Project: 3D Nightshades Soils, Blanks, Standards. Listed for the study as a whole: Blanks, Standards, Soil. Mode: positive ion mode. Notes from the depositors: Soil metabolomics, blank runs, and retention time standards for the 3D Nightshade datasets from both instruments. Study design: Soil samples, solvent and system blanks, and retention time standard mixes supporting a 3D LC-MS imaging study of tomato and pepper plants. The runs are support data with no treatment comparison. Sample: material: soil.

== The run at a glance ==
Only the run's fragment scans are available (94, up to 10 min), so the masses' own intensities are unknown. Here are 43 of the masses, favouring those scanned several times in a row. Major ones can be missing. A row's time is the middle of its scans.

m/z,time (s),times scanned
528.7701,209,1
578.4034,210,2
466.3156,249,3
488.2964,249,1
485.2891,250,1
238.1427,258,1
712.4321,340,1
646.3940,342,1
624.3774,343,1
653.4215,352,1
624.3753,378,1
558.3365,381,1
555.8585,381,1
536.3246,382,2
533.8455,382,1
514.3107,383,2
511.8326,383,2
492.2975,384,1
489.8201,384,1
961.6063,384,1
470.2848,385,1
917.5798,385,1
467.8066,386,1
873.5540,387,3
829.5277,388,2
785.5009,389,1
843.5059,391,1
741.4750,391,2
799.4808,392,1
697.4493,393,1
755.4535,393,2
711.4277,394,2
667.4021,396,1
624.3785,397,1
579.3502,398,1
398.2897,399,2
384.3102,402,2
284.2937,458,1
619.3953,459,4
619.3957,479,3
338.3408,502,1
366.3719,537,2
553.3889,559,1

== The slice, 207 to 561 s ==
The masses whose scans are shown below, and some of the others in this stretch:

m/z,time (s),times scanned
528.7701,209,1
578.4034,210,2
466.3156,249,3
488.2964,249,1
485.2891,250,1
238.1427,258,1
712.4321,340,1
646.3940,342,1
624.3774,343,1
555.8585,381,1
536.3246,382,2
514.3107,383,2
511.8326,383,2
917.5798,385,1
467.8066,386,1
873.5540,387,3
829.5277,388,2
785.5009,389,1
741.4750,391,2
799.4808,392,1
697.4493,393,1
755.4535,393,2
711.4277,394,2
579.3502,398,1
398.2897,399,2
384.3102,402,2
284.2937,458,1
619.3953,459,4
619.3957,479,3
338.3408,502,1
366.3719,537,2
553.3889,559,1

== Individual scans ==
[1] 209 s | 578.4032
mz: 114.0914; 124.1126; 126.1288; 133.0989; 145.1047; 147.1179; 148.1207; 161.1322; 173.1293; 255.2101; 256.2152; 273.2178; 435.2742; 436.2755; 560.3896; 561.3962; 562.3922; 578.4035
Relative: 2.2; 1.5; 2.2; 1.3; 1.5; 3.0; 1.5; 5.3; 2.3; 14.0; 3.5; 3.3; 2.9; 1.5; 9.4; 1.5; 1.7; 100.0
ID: [M+H]+ of C33H55NO7; probably CC1CCC2(NC1)OC1CC3C4CCC5CC(OC6OC(CO)C(O)C(O)C6O)CCC5(C)C4CCC3(C)C1C2C or a near isomer. (p = 0.71). Likely class: Steroids and steroid derivatives.
Assigned peaks: 114.0914 = C6H12NO+ | 124.1126 = C8H14N+ | 126.1288 = C8H16N+ | 147.1179 = C11H15+ | 161.1322 = C12H17+ | 255.2101 = C19H27+ | 273.2178 = C19H29O+ | 435.2742 = C25H39O6+ | 560.3896 = C33H54NO6+ loss of H2O | 578.4035 = C33H56NO7+ precursor

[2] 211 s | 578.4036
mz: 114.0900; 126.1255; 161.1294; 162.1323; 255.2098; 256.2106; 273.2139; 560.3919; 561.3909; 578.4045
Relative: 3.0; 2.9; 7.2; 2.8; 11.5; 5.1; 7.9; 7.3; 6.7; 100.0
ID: Ion formula probably C33H56NO7+. A better scan would help confirm this.

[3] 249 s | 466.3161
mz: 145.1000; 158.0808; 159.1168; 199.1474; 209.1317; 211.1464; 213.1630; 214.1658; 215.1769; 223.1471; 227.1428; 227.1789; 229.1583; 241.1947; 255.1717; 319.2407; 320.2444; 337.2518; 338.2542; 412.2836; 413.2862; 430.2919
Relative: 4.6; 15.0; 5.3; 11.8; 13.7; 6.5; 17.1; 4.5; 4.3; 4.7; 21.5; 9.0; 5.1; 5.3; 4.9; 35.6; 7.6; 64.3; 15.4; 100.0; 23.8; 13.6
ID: C26H43NO6, [M+H]+: glycocholic acid or an isomer (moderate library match). CC(CCC(=O)NCC(=O)O)C1CCC2C3C(O)CC4CC(O)CCC4(C)C3CC(O)C12C Ambiguous: glycohyocholic acid (CC(CCC(=O)NCC(=O)O)C1CCC2C3C(O)C(O)C4CC(O)CCC4(C)C3CCC12C) fits too. Class: Lipids and lipid-like molecules / Steroids and steroid derivatives.
Assigned peaks: 158.0808 = C7H12NO3+ | 159.1168 = C12H15+ | 199.1474 = C15H19+ | 209.1317 = C16H17+ | 211.1464 = C16H19+ | 213.1630 = C16H21+ | 215.1769 = C16H23+ | 223.1471 = C17H19+ | 227.1428 = C16H19O+ | 227.1789 = C17H23+ | 229.1583 = C16H21O+ | 241.1947 = C18H25+ | 255.1717 = C18H23O+ | 319.2407 = C24H31+ | 337.2518 = C24H33O+ | 412.2836 = C26H38NO3+ loss of 3 H2O | 430.2919 = C26H40NO4+ loss of 2 H2O

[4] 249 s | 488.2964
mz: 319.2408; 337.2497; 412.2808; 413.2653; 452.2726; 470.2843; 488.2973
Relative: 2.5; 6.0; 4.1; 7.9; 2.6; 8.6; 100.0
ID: Appears at about the same time as scan 3, and together they fit one molecule, C26H43NO6, as [M+H]+ there and [M+Na]+ here. [M+Na]+ of C26H43NO6; best candidate, uncertain: glycocholic acid, CC(CCC(=O)NCC(=O)O)C1CCC2C3C(O)CC4CC(O)CCC4(C)C3CC(O)C12C. (p = 0.57). Likely class: Steroids and steroid derivatives.
Assigned peaks: 413.2653 = C24H38NaO4+ loss of C2H5NO2 | 470.2843 = C26H41NNaO5+ loss of H2O | 488.2973 = C26H43NNaO6+ precursor
Structure candidates for C26H43NO6 [M+Na]+, most likely first: 0.57 glycocholic acid, CC(CCC(=O)NCC(=O)O)C1CCC2C3C(O)CC4CC(O)CCC4(C)C3CC(O)C12C | 0.04 CC(CCC(=O)NCC(=O)O)C1CCC2C3CC(O)C4CC(O)CCC4(C)C3CC(O)C12C | 0.39 something else

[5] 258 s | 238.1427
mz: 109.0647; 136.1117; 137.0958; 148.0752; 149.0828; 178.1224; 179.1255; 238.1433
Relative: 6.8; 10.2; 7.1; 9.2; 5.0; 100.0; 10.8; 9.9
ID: Ion C13H20NO3+, likely [M+H]+ of C13H19NO3; structure open. (p = 0.85).
Assigned peaks: 109.0647 = C7H9O+ | 136.1117 = C9H14N+ | 137.0958 = C9H13O+ | 148.0752 = C9H10NO+ loss of C4H10O2 | 178.1224 = C11H16NO+ loss of C2H4O2 | 238.1433 = C13H20NO3+ precursor

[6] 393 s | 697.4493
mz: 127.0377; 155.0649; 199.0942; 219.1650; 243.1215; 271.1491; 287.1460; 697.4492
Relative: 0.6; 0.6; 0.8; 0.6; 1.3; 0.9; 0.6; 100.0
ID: [M+Na]+ of C36H66O11; best candidate, uncertain: CCCCCc1ccc(OCCOCCOCCOCCOCCOCCOCCOCCOCCOCCO)c(CCCCC)c1. (p = 0.58).
Structure candidates for C36H66O11 [M+Na]+, most likely first: 0.58 CCCCCc1ccc(OCCOCCOCCOCCOCCOCCOCCOCCOCCOCCO)c(CCCCC)c1 | 0.07 CCCCCCCCCCc1ccccc1OCCOCCOCCOCCOCCOCCOCCOCCOCCOCCO | 0.35 something else

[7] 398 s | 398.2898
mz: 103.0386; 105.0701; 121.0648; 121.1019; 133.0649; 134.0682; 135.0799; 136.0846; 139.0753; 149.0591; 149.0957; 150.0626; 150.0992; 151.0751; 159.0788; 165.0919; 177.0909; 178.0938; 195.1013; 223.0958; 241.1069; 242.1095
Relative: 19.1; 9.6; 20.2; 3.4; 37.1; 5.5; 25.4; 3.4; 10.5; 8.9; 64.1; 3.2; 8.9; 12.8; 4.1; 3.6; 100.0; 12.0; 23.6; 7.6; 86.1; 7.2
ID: Ion C22H40NO5+, likely [M+NH4]+ of C22H36O5; structure open. (p = 0.90). Likely class: Benzene and substituted derivatives.
Assigned peaks: 103.0386 = C4H7O3+ | 105.0701 = C8H9+ | 121.0648 = C8H9O+ | 133.0649 = C9H9O+ | 135.0799 = C9H11O+ | 139.0753 = C8H11O2+ | 149.0591 = C9H9O2+ | 149.0957 = C10H13O+ | 151.0751 = C9H11O2+ | 159.0788 = C11H11O+ | 177.0909 = C11H13O2+ | 195.1013 = C11H15O3+ | 241.1069 = C12H17O5+

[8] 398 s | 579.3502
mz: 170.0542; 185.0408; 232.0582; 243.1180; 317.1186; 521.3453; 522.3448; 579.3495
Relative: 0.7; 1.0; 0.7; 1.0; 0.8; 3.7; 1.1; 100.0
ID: Ion C30H52NaO9+, likely [M+Na]+ of C30H52O9; structure open. This ion alone may not settle the call. (p = 0.77).
Assigned peaks: 185.0408 = C6H10NaO5+ | 579.3495 = C30H52NaO9+ precursor

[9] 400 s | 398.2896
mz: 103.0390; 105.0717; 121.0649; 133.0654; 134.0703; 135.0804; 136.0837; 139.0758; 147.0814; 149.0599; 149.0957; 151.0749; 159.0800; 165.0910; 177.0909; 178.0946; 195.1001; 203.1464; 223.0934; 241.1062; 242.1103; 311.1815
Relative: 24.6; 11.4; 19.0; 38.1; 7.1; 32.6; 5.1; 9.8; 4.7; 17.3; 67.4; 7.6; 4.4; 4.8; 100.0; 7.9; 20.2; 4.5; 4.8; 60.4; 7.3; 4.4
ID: Ion C22H40NO5+, likely [M+NH4]+ of C22H36O5; structure open. (p = 0.90). Likely class: Benzene and substituted derivatives.
Assigned peaks: 103.0390 = C4H7O3+ | 121.0649 = C8H9O+ | 133.0654 = C9H9O+ | 135.0804 = C9H11O+ | 139.0758 = C8H11O2+ | 147.0814 = C10H11O+ | 149.0599 = C9H9O2+ | 149.0957 = C10H13O+ | 151.0749 = C9H11O2+ | 159.0800 = C11H11O+ | 165.0910 = C10H13O2+ | 177.0909 = C11H13O2+ | 195.1001 = C11H15O3+ | 241.1062 = C12H17O5+ | 311.1815 = C17H27O5+ loss of C5H13N

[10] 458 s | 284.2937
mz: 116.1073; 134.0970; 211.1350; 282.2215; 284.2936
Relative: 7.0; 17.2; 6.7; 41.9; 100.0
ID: Ion formula probably C18H38NO+.

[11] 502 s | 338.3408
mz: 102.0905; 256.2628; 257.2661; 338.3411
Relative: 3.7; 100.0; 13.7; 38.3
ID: [M+H]+ of C22H43NO; probably N-cyclohexylhexadecanamide, CCCCCCCCCCCCCCCC(=O)NC1CCCCC1 or a near isomer. (p = 0.75). Likely class: Fatty Acyls.
Assigned peaks: 256.2628 = C16H34NO+ loss of C6H10 | 338.3411 = C22H44NO+ precursor

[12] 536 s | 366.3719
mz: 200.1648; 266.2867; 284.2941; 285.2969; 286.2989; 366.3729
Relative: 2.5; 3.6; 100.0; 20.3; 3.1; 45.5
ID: [M+H]+ of C24H47NO; a weak lead is N-cyclohexyloctadecanamide, CCCCCCCCCCCCCCCCCC(=O)NC1CCCCC1 or something close to it. (p = 0.66).
Assigned peaks: 284.2941 = C18H38NO+ loss of C6H10 | 366.3729 = C24H48NO+ precursor

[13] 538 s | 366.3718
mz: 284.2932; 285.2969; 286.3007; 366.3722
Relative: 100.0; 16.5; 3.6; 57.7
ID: [M+H]+ of C24H47NO; a weak lead is N-cyclohexyloctadecanamide, CCCCCCCCCCCCCCCCCC(=O)NC1CCCCC1 or something close to it. (p = 0.66).
Assigned peaks: 284.2932 = C18H38NO+ loss of C6H10 | 366.3722 = C24H48NO+ precursor

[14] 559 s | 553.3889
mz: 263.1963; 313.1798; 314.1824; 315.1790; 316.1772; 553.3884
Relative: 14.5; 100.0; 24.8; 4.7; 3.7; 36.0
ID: Ion C30H58NaO5S+, likely [M+Na]+ of C30H58O5S; structure open. (p = 0.71).
Assigned peaks: 263.1963 = C15H28NaO2+ | 553.3884 = C30H58NaO5S+ precursor
Structure candidates for C30H58O5S [M+Na]+, most likely first: 0.37 Didodecyl 3,3'-sulphinylbispropionate, CCCCCCCCCCCCOC(=O)CC[S+]([O-])CCC(=O)OCCCCCCCCCCCC | 0.63 something else

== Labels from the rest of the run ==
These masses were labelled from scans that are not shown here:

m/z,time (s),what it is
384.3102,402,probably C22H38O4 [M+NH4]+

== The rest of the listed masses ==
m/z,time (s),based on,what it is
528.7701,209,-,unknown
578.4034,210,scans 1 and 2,"likely CC1CCC2(NC1)OC1CC3C4CCC5CC(OC6OC(CO)C(O)C(O)C6O)CCC5(C)C4CCC3(C)C1C2C or an isomer, C33H55NO7 [M+H]+"
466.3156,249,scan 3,"tentatively glycocholic acid or an isomer, C26H43NO6 [M+H]+"
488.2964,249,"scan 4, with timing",probably [M+Na]+ of the molecule that gives 466.3156 (tentatively glycocholic acid or an isomer)
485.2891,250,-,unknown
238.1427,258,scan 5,probably C13H19NO3 [M+H]+
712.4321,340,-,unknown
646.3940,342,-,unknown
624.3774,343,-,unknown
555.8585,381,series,"probably an ethoxylated polymer, in a series 44.026 Da apart in neutral mass"
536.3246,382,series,"probably an ethoxylated polymer, in a series 44.026 Da apart in neutral mass"
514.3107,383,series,"probably an ethoxylated polymer, in a series 44.026 Da apart in neutral mass"
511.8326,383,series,"probably an ethoxylated polymer, in a series 44.026 Da apart in neutral mass"
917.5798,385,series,"probably an ethoxylated polymer, in a series 44.026 Da apart in neutral mass"
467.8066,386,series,"probably an ethoxylated polymer, in a series 44.026 Da apart in neutral mass"
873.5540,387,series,"probably an ethoxylated polymer, in a series 44.026 Da apart in neutral mass"
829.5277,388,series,"probably an ethoxylated polymer, in a series 44.026 Da apart in neutral mass"
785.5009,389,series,"probably an ethoxylated polymer, in a series 44.026 Da apart in neutral mass"
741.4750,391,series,"probably an ethoxylated polymer, in a series 44.026 Da apart in neutral mass"
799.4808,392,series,"probably an ethoxylated polymer, in a series 44.026 Da apart in neutral mass"
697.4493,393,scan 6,"tentatively CCCCCc1ccc(OCCOCCOCCOCCOCCOCCOCCOCCOCCOCCO)c(CCCCC)c1, C36H66O11 [M+Na]+, usually a lab contaminant"
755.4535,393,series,"probably an ethoxylated polymer, in a series 44.026 Da apart in neutral mass"
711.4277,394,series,"probably an ethoxylated polymer, in a series 44.026 Da apart in neutral mass"
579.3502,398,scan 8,probably C30H52O9 [M+Na]+
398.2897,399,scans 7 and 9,probably C22H36O5 [M+NH4]+
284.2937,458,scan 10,tentatively C18H38NO+
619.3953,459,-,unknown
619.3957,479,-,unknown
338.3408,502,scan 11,"likely N-cyclohexylhexadecanamide or an isomer, C22H43NO [M+H]+, usually a lab contaminant"
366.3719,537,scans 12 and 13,"tentatively N-cyclohexyloctadecanamide or an isomer, C24H47NO [M+H]+, usually a lab contaminant"
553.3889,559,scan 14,probably C30H58O5S [M+Na]+

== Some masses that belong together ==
- At 249 s, 2 masses probably come from one molecule, tentatively glycocholic acid or an isomer (C26H43NO6): 466.3156 [M+H]+ and 488.2964 [M+Na]+.